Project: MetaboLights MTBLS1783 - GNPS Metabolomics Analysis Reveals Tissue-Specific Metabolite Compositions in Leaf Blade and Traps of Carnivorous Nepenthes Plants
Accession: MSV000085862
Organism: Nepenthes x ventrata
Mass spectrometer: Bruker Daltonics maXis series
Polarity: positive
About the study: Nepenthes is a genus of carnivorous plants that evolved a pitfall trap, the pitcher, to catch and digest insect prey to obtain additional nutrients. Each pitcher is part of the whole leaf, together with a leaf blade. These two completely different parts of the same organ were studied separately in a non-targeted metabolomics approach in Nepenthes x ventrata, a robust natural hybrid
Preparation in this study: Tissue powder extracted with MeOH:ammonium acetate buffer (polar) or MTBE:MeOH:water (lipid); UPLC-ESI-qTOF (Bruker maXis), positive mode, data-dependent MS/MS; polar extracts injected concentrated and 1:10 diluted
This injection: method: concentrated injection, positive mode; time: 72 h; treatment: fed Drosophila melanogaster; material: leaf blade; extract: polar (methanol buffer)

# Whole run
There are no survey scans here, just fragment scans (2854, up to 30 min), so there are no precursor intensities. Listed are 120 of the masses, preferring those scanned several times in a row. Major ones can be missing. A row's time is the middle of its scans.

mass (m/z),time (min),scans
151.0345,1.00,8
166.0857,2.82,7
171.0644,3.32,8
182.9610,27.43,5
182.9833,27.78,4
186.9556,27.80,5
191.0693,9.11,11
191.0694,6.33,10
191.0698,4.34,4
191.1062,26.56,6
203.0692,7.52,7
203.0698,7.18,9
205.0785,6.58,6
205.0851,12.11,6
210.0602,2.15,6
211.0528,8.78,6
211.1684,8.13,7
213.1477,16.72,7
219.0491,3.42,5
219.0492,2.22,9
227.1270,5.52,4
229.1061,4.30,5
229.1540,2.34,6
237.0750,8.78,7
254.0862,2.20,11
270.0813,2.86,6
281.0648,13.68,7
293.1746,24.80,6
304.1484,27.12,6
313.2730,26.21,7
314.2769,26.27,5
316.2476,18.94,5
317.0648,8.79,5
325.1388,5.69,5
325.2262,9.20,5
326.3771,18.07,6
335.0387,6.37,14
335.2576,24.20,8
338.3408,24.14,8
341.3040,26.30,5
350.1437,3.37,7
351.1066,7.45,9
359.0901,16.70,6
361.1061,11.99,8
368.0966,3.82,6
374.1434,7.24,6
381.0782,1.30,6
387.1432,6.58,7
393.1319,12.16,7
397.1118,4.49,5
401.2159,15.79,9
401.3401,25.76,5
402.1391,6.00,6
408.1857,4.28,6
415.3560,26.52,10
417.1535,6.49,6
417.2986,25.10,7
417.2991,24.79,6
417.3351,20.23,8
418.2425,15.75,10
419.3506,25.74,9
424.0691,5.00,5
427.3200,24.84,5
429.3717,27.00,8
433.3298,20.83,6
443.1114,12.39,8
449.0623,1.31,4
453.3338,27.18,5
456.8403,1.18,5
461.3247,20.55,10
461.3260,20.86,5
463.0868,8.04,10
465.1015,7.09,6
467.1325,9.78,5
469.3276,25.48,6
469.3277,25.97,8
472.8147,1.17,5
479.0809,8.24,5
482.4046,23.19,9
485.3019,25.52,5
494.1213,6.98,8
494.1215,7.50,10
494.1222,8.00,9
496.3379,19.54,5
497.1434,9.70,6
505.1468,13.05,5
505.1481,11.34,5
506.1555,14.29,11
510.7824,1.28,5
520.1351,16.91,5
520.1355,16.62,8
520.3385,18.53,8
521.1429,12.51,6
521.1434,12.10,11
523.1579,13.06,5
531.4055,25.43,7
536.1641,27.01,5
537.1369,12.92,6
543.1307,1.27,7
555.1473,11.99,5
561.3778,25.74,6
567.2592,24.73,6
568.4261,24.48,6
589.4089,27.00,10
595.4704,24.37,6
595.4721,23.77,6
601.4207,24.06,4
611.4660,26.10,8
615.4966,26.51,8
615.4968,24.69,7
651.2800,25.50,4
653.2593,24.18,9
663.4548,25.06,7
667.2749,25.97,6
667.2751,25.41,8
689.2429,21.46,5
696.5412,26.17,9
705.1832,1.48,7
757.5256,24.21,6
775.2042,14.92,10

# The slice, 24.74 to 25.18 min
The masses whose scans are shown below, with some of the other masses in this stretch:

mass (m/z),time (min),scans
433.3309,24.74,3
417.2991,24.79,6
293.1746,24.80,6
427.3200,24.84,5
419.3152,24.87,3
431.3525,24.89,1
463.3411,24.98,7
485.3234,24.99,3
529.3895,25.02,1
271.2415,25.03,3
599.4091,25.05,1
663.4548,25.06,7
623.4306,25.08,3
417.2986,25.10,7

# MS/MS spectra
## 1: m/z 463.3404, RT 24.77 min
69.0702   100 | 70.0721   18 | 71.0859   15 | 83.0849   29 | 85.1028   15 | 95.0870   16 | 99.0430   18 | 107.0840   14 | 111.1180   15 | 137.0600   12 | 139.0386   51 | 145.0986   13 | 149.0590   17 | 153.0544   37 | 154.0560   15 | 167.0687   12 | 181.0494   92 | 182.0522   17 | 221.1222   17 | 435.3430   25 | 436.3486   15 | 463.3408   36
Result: The ion is C28H47O5+.
Peak formulas, by exact mass: 463.3408 = precursor; 181.0494 = C9H9O4+; 153.0544 = C8H9O3+; 149.0590 = C9H9O2+; 139.0386 = C7H7O3+; 137.0600 = C8H9O2+; 99.0430 = C5H7O2+; 83.0849 = C6H11+; 71.0859 = C5H11+; 69.0702 = C5H9+

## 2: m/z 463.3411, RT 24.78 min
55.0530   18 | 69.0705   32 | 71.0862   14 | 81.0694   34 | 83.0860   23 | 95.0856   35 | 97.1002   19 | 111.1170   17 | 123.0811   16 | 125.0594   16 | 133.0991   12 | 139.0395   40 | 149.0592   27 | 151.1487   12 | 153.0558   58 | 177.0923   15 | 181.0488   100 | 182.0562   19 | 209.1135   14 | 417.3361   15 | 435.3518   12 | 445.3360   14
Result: The ion is C28H47O5+.
Peak formulas, by exact mass: 417.3361 = C27H45O3+ loss of CH2O2; 182.0562 = C9H10O4+•; 181.0488 = C9H9O4+; 151.1487 = C11H19+; 149.0592 = C9H9O2+; 139.0395 = C7H7O3+; 125.0594 = C7H9O2+; 123.0811 = C8H11O+; 111.1170 = C8H15+; 97.1002 = C7H13+; 95.0856 = C7H11+; 83.0860 = C6H11+; 81.0694 = C6H9+; 71.0862 = C5H11+; 69.0705 = C5H9+

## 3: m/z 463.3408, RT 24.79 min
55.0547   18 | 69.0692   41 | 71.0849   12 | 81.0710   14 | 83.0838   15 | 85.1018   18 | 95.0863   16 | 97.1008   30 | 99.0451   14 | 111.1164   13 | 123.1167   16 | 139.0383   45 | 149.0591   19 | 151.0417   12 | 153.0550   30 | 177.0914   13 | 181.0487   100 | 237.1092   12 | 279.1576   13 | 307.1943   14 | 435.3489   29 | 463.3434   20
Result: The ion is C28H47O5+.
Peak formulas, by exact mass: 463.3434 = precursor; 279.1576 = C16H23O4+; 181.0487 = C9H9O4+; 177.0914 = C11H13O2+; 153.0550 = C8H9O3+; 149.0591 = C9H9O2+; 139.0383 = C7H7O3+; 123.1167 = C9H15+; 111.1164 = C8H15+; 97.1008 = C7H13+; 95.0863 = C7H11+; 85.1018 = C6H13+; 71.0849 = C5H11+; 69.0692 = C5H9+; 55.0547 = C4H7+

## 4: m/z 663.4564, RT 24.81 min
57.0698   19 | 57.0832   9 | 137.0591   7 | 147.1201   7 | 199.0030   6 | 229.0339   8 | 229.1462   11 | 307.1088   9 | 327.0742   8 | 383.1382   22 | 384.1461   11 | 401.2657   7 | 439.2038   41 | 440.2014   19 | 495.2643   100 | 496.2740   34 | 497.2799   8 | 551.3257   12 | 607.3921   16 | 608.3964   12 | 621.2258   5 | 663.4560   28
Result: Neutral losses: C4H8 to 607.3921. Fragments with one fitting formula: 57.0698 C4H9+.

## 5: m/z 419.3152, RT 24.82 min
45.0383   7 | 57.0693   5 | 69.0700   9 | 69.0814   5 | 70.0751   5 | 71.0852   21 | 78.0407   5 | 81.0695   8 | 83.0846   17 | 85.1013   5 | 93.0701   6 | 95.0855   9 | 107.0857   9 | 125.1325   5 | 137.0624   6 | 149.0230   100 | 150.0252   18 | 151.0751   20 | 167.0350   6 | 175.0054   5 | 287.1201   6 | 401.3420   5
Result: The ion is C26H43O4+. Likely class: Benzene and substituted derivatives.
Peak formulas, by exact mass: 151.0751 = C9H11O2+; 149.0230 = C8H5O3+; 125.1325 = C9H17+; 107.0857 = C8H11+; 95.0855 = C7H11+; 93.0701 = C7H9+; 85.1013 = C6H13+; 83.0846 = C6H11+; 81.0695 = C6H9+; 71.0852 = C5H11+; 69.0700 = C5H9+; 57.0693 = C4H9+
Ranked candidates for C26H42O4 [M+H]+: Diisononyl phthalate, CC(C)CCCCCCOC(=O)c1ccccc1C(=O)OCCCCCCC(C)C 0.07; bis(4,6-dimethylheptyl) benzene-1,2-dicarboxylate, CC(C)CC(C)CCCOC(=O)c1ccccc1C(=O)OCCCC(C)CC(C)C 0.05; 2-(15-methylheptadecoxycarbonyl)benzoic acid, CCC(C)CCCCCCCCCCCCCCOC(=O)c1ccccc1C(=O)O 0.03; Octyl decyl phthalate, CCCCCCCCCCOC(=O)c1ccccc1C(=O)OCCCCCCCC 0.03; none of these 0.82

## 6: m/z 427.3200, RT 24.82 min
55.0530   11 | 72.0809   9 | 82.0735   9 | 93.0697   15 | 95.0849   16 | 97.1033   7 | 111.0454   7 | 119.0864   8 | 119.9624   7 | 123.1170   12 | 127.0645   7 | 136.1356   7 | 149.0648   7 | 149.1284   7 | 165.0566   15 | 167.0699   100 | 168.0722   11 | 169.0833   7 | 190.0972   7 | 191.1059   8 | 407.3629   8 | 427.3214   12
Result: Tentative composition C28H43O3+. Likely class: Prenol lipids.
Peak formulas, by exact mass: 427.3214 = precursor; 191.1059 = C12H15O2+; 167.0699 = C9H11O3+; 123.1170 = C9H15+; 95.0849 = C7H11+; 93.0697 = C7H9+

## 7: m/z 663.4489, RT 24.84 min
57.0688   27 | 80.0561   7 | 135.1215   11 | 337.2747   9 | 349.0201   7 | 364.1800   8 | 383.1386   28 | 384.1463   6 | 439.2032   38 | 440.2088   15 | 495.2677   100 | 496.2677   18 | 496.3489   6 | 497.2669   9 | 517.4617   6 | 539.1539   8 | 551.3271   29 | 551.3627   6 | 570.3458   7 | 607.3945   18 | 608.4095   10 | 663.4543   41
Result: Likely Tris(2,4-di-tert-butylphenyl)phosphate, CC(C)(C)c1ccc(OP(=O)(Oc2ccc(C(C)(C)C)cc2C(C)(C)C)Oc2ccc(C(C)(C)C)cc2C(C)(C)C)c(C(C)(C)C)c1 or a close isomer (C42H63O4P, [M+H]+). Likely class: Organic phosphoric acids and derivatives.
Peak formulas, by exact mass: 663.4543 = precursor; 551.3627 = C35H52O3P+; 551.3271 = C34H48O4P+; 495.2677 = C30H40O4P+; 439.2032 = C26H32O4P+; 383.1386 = C22H24O4P+; 57.0688 = C4H9+
Ranked candidates for C42H63O4P [M+H]+: Tris(2,4-di-tert-butylphenyl)phosphate, CC(C)(C)c1ccc(OP(=O)(Oc2ccc(C(C)(C)C)cc2C(C)(C)C)Oc2ccc(C(C)(C)C)cc2C(C)(C)C)c(C(C)(C)C)c1 0.43; tris(2,3-ditert-butylphenyl) phosphate, CC(C)(C)c1cccc(OP(=O)(Oc2cccc(C(C)(C)C)c2C(C)(C)C)Oc2cccc(C(C)(C)C)c2C(C)(C)C)c1C(C)(C)C 0.04; tris(2,6-ditert-butylphenyl) phosphate, CC(C)(C)c1cccc(C(C)(C)C)c1OP(=O)(Oc1c(C(C)(C)C)cccc1C(C)(C)C)Oc1c(C(C)(C)C)cccc1C(C)(C)C 0.03; none of these 0.50

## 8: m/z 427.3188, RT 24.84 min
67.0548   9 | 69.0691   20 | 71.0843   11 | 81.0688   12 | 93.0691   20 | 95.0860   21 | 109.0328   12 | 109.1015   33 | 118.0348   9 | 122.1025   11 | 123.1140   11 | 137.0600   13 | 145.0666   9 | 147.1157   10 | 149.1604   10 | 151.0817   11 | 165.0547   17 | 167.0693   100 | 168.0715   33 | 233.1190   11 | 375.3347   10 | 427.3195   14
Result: Tentative composition C28H43O3+. Likely class: Prenol lipids.
Peak formulas, by exact mass: 427.3195 = precursor; 167.0693 = C9H11O3+; 165.0547 = C9H9O3+; 147.1157 = C11H15+; 137.0600 = C8H9O2+; 109.1015 = C8H13+; 95.0860 = C7H11+; 93.0691 = C7H9+; 81.0688 = C6H9+; 69.0691 = C5H9+; 67.0548 = C5H7+
Ranked candidates for C28H42O3 [M+H]+: CC(C)=CCCC(C)=CCCC(C)=CCCC1(C)CCc2c(C)c(C)c(O)c(O)c2O1 0.14; CC(C)=CCCC(C)=CCCC(C)=CCCC1(C)CCc2c(C)c(OO)cc(C)c2O1 0.11; CC(C)=CCCC(C)=CCCC(C)=CCCC1(C)CCc2cc(OO)c(C)c(C)c2O1 0.07; CC(C)=CCCC(C)=CCCC(C)=CCCC1(C)CCC2(CC(=O)C(C)=C(C)C2=O)O1 0.07; none of these 0.61

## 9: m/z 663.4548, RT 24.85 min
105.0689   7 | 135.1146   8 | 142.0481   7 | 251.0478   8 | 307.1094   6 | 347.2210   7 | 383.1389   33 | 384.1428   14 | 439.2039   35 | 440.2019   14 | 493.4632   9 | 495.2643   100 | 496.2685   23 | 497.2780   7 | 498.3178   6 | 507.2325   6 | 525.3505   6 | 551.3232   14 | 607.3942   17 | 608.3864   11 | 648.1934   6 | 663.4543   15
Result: Neutral losses: C4H8 to 607.3942. Fragments with one fitting formula: 105.0689 C8H9+. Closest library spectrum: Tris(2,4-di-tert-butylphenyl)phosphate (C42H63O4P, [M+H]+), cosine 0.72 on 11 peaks; too weak to name it.

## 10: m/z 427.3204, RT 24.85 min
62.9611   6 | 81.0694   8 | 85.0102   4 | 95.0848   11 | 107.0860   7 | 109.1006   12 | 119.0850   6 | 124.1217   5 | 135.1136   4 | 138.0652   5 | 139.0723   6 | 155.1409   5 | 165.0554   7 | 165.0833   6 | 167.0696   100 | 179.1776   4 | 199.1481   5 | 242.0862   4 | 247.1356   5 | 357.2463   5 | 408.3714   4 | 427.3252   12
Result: The ion is C28H43O3+. Likely class: Prenol lipids.
Peak formulas, by exact mass: 199.1481 = C15H19+; 167.0696 = C9H11O3+; 119.0850 = C9H11+; 109.1006 = C8H13+; 107.0860 = C8H11+; 95.0848 = C7H11+; 81.0694 = C6H9+
Ranked candidates for C28H42O3 [M+H]+: CC(C)=CCCC(C)=CCCC(C)=CCCC1(C)CCc2c(C)c(C)c(O)c(O)c2O1 0.14; CC(C)=CCCC(C)=CCCC(C)=CCCC1(C)CCc2cc(OO)c(C)c(C)c2O1 0.05; CC(C)=CCCC(C)=CCCC(C)=CCCC1(C)CCc2c(C)c(OO)cc(C)c2O1 0.04; none of these 0.77

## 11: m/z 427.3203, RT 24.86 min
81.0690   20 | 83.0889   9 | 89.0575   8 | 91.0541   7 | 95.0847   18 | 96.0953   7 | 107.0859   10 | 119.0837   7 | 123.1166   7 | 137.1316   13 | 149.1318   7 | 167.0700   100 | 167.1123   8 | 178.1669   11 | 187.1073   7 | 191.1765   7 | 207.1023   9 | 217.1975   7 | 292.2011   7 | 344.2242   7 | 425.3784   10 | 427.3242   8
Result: The ion is C28H43O3+. Likely class: Prenol lipids.
Peak formulas, by exact mass: 427.3242 = precursor; 207.1023 = C12H15O3+; 167.0700 = C9H11O3+; 149.1318 = C11H17+; 137.1316 = C10H17+; 123.1166 = C9H15+; 107.0859 = C8H11+; 95.0847 = C7H11+; 91.0541 = C7H7+; 81.0690 = C6H9+
Ranked candidates for C28H42O3 [M+H]+: CC(C)=CCCC(C)=CCCC(C)=CCCC1(C)CCc2c(C)c(C)c(O)c(O)c2O1 0.10; CC(C)=CCCC(C)=CCCC(C)=CCCC1(C)CCc2c(C)c(OO)cc(C)c2O1 0.08; CC(C)=CCCC(C)=CCCC(C)=CCCC1(C)CCc2cc(OO)c(C)c(C)c2O1 0.05; none of these 0.77

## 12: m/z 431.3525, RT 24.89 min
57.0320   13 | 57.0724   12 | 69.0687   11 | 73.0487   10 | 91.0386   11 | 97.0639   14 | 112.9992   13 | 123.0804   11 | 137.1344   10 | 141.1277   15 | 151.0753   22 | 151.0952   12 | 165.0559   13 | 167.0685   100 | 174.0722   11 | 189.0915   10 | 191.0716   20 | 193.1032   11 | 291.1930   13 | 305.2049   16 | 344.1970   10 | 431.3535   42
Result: The ion is C28H47O3+. A better scan would help confirm this. Much of the strong signal is not assigned to this ion.

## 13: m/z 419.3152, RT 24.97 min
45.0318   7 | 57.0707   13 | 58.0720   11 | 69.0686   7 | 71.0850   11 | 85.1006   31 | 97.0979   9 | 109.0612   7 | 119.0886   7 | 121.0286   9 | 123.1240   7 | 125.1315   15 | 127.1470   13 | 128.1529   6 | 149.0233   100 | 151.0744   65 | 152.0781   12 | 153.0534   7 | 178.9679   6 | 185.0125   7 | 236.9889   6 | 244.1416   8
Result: The ion is C26H43O4+. Likely class: Benzene and substituted derivatives.
Peak formulas, by exact mass: 153.0534 = C8H9O3+; 151.0744 = C9H11O2+; 149.0233 = C8H5O3+; 127.1470 = C9H19+; 125.1315 = C9H17+; 121.0286 = C7H5O2+; 85.1006 = C6H13+; 71.0850 = C5H11+; 57.0707 = C4H9+
Ranked candidates for C26H42O4 [M+H]+: Diisononyl phthalate, CC(C)CCCCCCOC(=O)c1ccccc1C(=O)OCCCCCCC(C)C 0.07; Octyl decyl phthalate, CCCCCCCCCCOC(=O)c1ccccc1C(=O)OCCCCCCCC 0.05; none of these 0.88

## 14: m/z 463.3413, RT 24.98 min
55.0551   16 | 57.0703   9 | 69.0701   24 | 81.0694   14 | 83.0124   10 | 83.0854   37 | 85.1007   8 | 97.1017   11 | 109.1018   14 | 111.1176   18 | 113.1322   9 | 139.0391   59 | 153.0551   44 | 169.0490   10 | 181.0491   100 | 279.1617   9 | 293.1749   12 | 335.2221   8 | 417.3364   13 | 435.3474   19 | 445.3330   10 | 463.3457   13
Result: The ion is C28H47O5+.
Peak formulas, by exact mass: 463.3457 = precursor; 435.3474 = C27H47O4+ loss of CO; 417.3364 = C27H45O3+ loss of CH2O2; 335.2221 = C20H31O4+; 293.1749 = C17H25O4+; 181.0491 = C9H9O4+; 169.0490 = C8H9O4+; 153.0551 = C8H9O3+; 139.0391 = C7H7O3+; 113.1322 = C8H17+; 109.1018 = C8H13+; 97.1017 = C7H13+; 85.1007 = C6H13+; 83.0854 = C6H11+; 83.0124 = C4H3O2+; 81.0694 = C6H9+; 69.0701 = C5H9+; 57.0703 = C4H9+

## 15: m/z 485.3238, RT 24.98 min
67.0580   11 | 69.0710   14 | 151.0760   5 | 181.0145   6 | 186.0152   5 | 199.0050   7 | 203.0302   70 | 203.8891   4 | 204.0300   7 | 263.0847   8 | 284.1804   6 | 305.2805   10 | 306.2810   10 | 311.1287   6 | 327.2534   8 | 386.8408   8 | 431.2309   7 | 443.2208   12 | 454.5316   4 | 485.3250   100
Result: The ion is C28H46NaO5+. This ion alone may not settle the call.
Peak formulas, by exact mass: 485.3250 = precursor; 327.2534 = C19H35O4+; 305.2805 = C19H38NaO+; 203.0302 = C9H8NaO4+; 151.0760 = C9H11O2+

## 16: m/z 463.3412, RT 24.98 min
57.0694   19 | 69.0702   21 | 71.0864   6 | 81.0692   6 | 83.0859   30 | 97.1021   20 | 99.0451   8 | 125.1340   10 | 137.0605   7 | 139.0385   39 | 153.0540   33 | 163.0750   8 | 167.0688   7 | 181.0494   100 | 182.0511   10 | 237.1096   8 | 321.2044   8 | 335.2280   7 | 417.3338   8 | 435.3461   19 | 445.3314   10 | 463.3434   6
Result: The ion is C28H47O5+.
Peak formulas, by exact mass: 463.3434 = precursor; 445.3314 = C28H45O4+ loss of H2O; 435.3461 = C27H47O4+ loss of CO; 417.3338 = C27H45O3+ loss of CH2O2; 321.2044 = C19H29O4+; 181.0494 = C9H9O4+; 163.0750 = C10H11O2+; 153.0540 = C8H9O3+; 139.0385 = C7H7O3+; 83.0859 = C6H11+; 81.0692 = C6H9+; 69.0702 = C5H9+; 57.0694 = C4H9+

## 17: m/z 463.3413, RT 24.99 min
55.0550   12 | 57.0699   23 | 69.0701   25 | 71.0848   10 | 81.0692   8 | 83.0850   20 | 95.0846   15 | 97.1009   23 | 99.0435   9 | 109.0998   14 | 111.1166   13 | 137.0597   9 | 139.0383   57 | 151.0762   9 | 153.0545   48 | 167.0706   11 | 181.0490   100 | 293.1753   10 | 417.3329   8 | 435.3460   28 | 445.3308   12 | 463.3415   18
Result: The ion is C28H47O5+.
Peak formulas, by exact mass: 463.3415 = precursor; 445.3308 = C28H45O4+ loss of H2O; 435.3460 = C27H47O4+ loss of CO; 293.1753 = C17H25O4+; 181.0490 = C9H9O4+; 167.0706 = C9H11O3+; 153.0545 = C8H9O3+; 139.0383 = C7H7O3+; 137.0597 = C8H9O2+; 111.1166 = C8H15+; 99.0435 = C5H7O2+; 97.1009 = C7H13+; 95.0846 = C7H11+; 83.0850 = C6H11+; 81.0692 = C6H9+; 71.0848 = C5H11+; 69.0701 = C5H9+; 57.0699 = C4H9+; 55.0550 = C4H7+

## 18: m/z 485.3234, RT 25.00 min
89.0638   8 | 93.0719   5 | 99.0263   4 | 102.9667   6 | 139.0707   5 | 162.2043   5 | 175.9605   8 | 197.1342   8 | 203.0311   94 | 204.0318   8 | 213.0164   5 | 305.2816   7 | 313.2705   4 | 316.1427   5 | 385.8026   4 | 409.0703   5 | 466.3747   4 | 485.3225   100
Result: The ion is C28H46NaO5+. This ion alone may not settle the call.
Peak formulas, by exact mass: 485.3225 = precursor; 203.0311 = C9H8NaO4+

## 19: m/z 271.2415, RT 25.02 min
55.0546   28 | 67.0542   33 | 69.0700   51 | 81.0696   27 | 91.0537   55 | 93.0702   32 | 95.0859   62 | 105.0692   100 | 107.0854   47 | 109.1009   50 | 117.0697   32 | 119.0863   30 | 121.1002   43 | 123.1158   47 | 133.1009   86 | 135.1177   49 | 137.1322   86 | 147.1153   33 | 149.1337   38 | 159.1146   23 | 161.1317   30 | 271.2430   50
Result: The ion is C20H31+.
Peak formulas, by exact mass: 271.2430 = precursor; 161.1317 = C12H17+; 137.1322 = C10H17+; 133.1009 = C10H13+; 123.1158 = C9H15+; 121.1002 = C9H13+; 117.0697 = C9H9+; 109.1009 = C8H13+; 107.0854 = C8H11+; 105.0692 = C8H9+; 95.0859 = C7H11+; 93.0702 = C7H9+; 91.0537 = C7H7+; 81.0696 = C6H9+; 69.0700 = C5H9+; 67.0542 = C5H7+; 55.0546 = C4H7+

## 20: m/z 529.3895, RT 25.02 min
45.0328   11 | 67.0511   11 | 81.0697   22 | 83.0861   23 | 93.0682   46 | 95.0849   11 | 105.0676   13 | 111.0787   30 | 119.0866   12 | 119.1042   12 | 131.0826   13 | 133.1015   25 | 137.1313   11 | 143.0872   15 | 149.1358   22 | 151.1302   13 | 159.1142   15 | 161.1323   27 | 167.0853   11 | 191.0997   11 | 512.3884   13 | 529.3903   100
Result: Fragments with one fitting formula: 161.1323 C12H17+, 137.1313 C10H17+, 133.1015 C10H13+, 95.0849 C7H11+, 83.0861 C6H11+, 81.0697 C6H9+, 45.0328 C2H5O+.

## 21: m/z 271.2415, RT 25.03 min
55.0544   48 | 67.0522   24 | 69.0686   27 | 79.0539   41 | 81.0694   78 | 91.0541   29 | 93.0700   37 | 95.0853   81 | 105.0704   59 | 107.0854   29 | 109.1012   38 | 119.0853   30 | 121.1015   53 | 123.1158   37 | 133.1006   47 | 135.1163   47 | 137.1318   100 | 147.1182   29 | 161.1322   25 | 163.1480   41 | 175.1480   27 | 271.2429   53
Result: The ion is C20H31+.
Peak formulas, by exact mass: 271.2429 = precursor; 175.1480 = C13H19+ loss of C7H12; 163.1480 = C12H19+; 161.1322 = C12H17+; 137.1318 = C10H17+; 135.1163 = C10H15+; 133.1006 = C10H13+; 123.1158 = C9H15+; 121.1015 = C9H13+; 119.0853 = C9H11+; 109.1012 = C8H13+; 107.0854 = C8H11+; 105.0704 = C8H9+; 95.0853 = C7H11+; 93.0700 = C7H9+; 91.0541 = C7H7+; 81.0694 = C6H9+; 79.0539 = C6H7+; 55.0544 = C4H7+

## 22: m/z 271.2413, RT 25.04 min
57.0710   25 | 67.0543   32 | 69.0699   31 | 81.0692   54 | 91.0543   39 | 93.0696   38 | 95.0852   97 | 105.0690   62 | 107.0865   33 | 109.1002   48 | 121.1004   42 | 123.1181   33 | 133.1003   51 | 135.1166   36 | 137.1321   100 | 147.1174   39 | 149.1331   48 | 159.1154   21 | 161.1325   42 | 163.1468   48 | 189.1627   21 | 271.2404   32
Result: The ion is C20H31+.
Peak formulas, by exact mass: 271.2404 = precursor; 189.1627 = C14H21+ loss of C6H10; 163.1468 = C12H19+; 161.1325 = C12H17+; 149.1331 = C11H17+; 147.1174 = C11H15+; 137.1321 = C10H17+; 135.1166 = C10H15+; 133.1003 = C10H13+; 121.1004 = C9H13+; 109.1002 = C8H13+; 105.0690 = C8H9+; 95.0852 = C7H11+; 93.0696 = C7H9+; 91.0543 = C7H7+; 81.0692 = C6H9+; 69.0699 = C5H9+; 67.0543 = C5H7+

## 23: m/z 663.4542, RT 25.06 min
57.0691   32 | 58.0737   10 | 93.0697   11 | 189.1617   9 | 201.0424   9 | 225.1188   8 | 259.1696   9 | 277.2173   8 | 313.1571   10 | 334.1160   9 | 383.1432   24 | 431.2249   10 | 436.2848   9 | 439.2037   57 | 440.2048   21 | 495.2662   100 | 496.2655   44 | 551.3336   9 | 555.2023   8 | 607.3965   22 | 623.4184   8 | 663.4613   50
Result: Fragments with one fitting formula: 93.0697 C7H9+, 57.0691 C4H9+.

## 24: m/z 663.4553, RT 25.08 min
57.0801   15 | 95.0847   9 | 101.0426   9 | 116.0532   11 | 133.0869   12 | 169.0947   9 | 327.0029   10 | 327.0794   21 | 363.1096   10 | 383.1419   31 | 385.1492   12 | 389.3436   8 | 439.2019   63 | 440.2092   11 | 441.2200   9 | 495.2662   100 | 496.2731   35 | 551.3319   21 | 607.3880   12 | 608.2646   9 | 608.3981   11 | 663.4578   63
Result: C42H63O4P, [M+H]+: Tris(2,4-di-tert-butylphenyl)phosphate or an isomer (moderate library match). c1(C(C)(C)C)cc(C(C)(C)C)ccc1OP(=O)(Oc1ccc(C(C)(C)C)cc1C(C)(C)C)Oc1ccc(C(C)(C)C)cc1C(C)(C)C.
Peak formulas, by exact mass: 663.4578 = precursor; 608.3981 = C38H57O4P+•; 607.3880 = C38H56O4P+ loss of C4H8; 496.2731 = C30H41O4P+•; 495.2662 = C30H40O4P+; 440.2092 = C26H33O4P+•; 439.2019 = C26H32O4P+; 383.1419 = C22H24O4P+

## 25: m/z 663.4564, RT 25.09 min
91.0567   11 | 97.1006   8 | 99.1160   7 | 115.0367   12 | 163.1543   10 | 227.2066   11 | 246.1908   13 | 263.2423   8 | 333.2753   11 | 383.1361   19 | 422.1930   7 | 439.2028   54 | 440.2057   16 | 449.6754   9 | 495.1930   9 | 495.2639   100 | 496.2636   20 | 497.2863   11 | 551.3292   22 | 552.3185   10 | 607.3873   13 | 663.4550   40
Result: Fragments with one fitting formula: 163.1543 C6H19N4O+, 99.1160 C7H15+, 97.1006 C7H13+.

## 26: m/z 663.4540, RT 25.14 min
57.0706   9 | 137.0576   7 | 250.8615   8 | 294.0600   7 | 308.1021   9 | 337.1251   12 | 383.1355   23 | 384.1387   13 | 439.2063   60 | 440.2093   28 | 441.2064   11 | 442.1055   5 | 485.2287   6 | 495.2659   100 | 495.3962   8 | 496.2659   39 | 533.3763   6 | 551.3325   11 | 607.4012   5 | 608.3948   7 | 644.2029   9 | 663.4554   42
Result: The ion is C42H64O4P+. A better scan would help confirm this.

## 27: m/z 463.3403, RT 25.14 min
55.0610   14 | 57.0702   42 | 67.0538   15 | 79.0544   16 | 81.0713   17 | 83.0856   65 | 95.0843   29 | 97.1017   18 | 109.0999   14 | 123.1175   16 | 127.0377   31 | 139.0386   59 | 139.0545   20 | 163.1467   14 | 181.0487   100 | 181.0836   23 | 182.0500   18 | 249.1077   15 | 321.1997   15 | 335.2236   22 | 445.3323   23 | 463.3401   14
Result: The ion is C28H47O5+.
Peak formulas, by exact mass: 463.3401 = precursor; 445.3323 = C28H45O4+ loss of H2O; 181.0487 = C9H9O4+; 139.0545 = C11H7+; 139.0386 = C7H7O3+; 127.0377 = C6H7O3+; 123.1175 = C9H15+; 97.1017 = C7H13+; 83.0856 = C6H11+; 79.0544 = C6H7+; 67.0538 = C5H7+; 57.0702 = C4H9+
Ranked candidates for C28H46O5 [M+H]+: COC1=C(OC)C(=O)C(CC=C(C)CCCC(C)CCCC(C)CCCC(C)C)=C(O)C1=O 0.20; CCCC(O)CCCCCCCCCCCCCCCOc1c(O)ccc2c1CCC(=O)O2 (in silico) 0.03; none of these 0.77

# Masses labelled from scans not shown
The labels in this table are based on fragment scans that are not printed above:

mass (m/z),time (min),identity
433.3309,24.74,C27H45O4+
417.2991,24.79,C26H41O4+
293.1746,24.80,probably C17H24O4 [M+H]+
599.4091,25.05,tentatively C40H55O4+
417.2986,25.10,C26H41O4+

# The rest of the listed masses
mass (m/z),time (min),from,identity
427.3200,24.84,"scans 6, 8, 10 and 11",tentatively C28H43O3+
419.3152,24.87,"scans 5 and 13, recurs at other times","C26H43O4+ (perhaps background, or a peak's tail)"
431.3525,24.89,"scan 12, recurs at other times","probably C28H47O3+ (the spectrum may be mixed) (perhaps background, or a peak's tail)"
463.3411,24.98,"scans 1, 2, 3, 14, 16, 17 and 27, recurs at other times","C28H47O5+ (perhaps background, or a peak's tail)"
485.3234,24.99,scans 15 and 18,probably C28H46NaO5+
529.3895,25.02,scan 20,no label
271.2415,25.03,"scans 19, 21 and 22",C20H31+
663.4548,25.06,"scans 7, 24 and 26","likely Tris(2,4-di-tert-butylphenyl)phosphate or an isomer, C42H63O4P [M+H]+, usually a lab contaminant"
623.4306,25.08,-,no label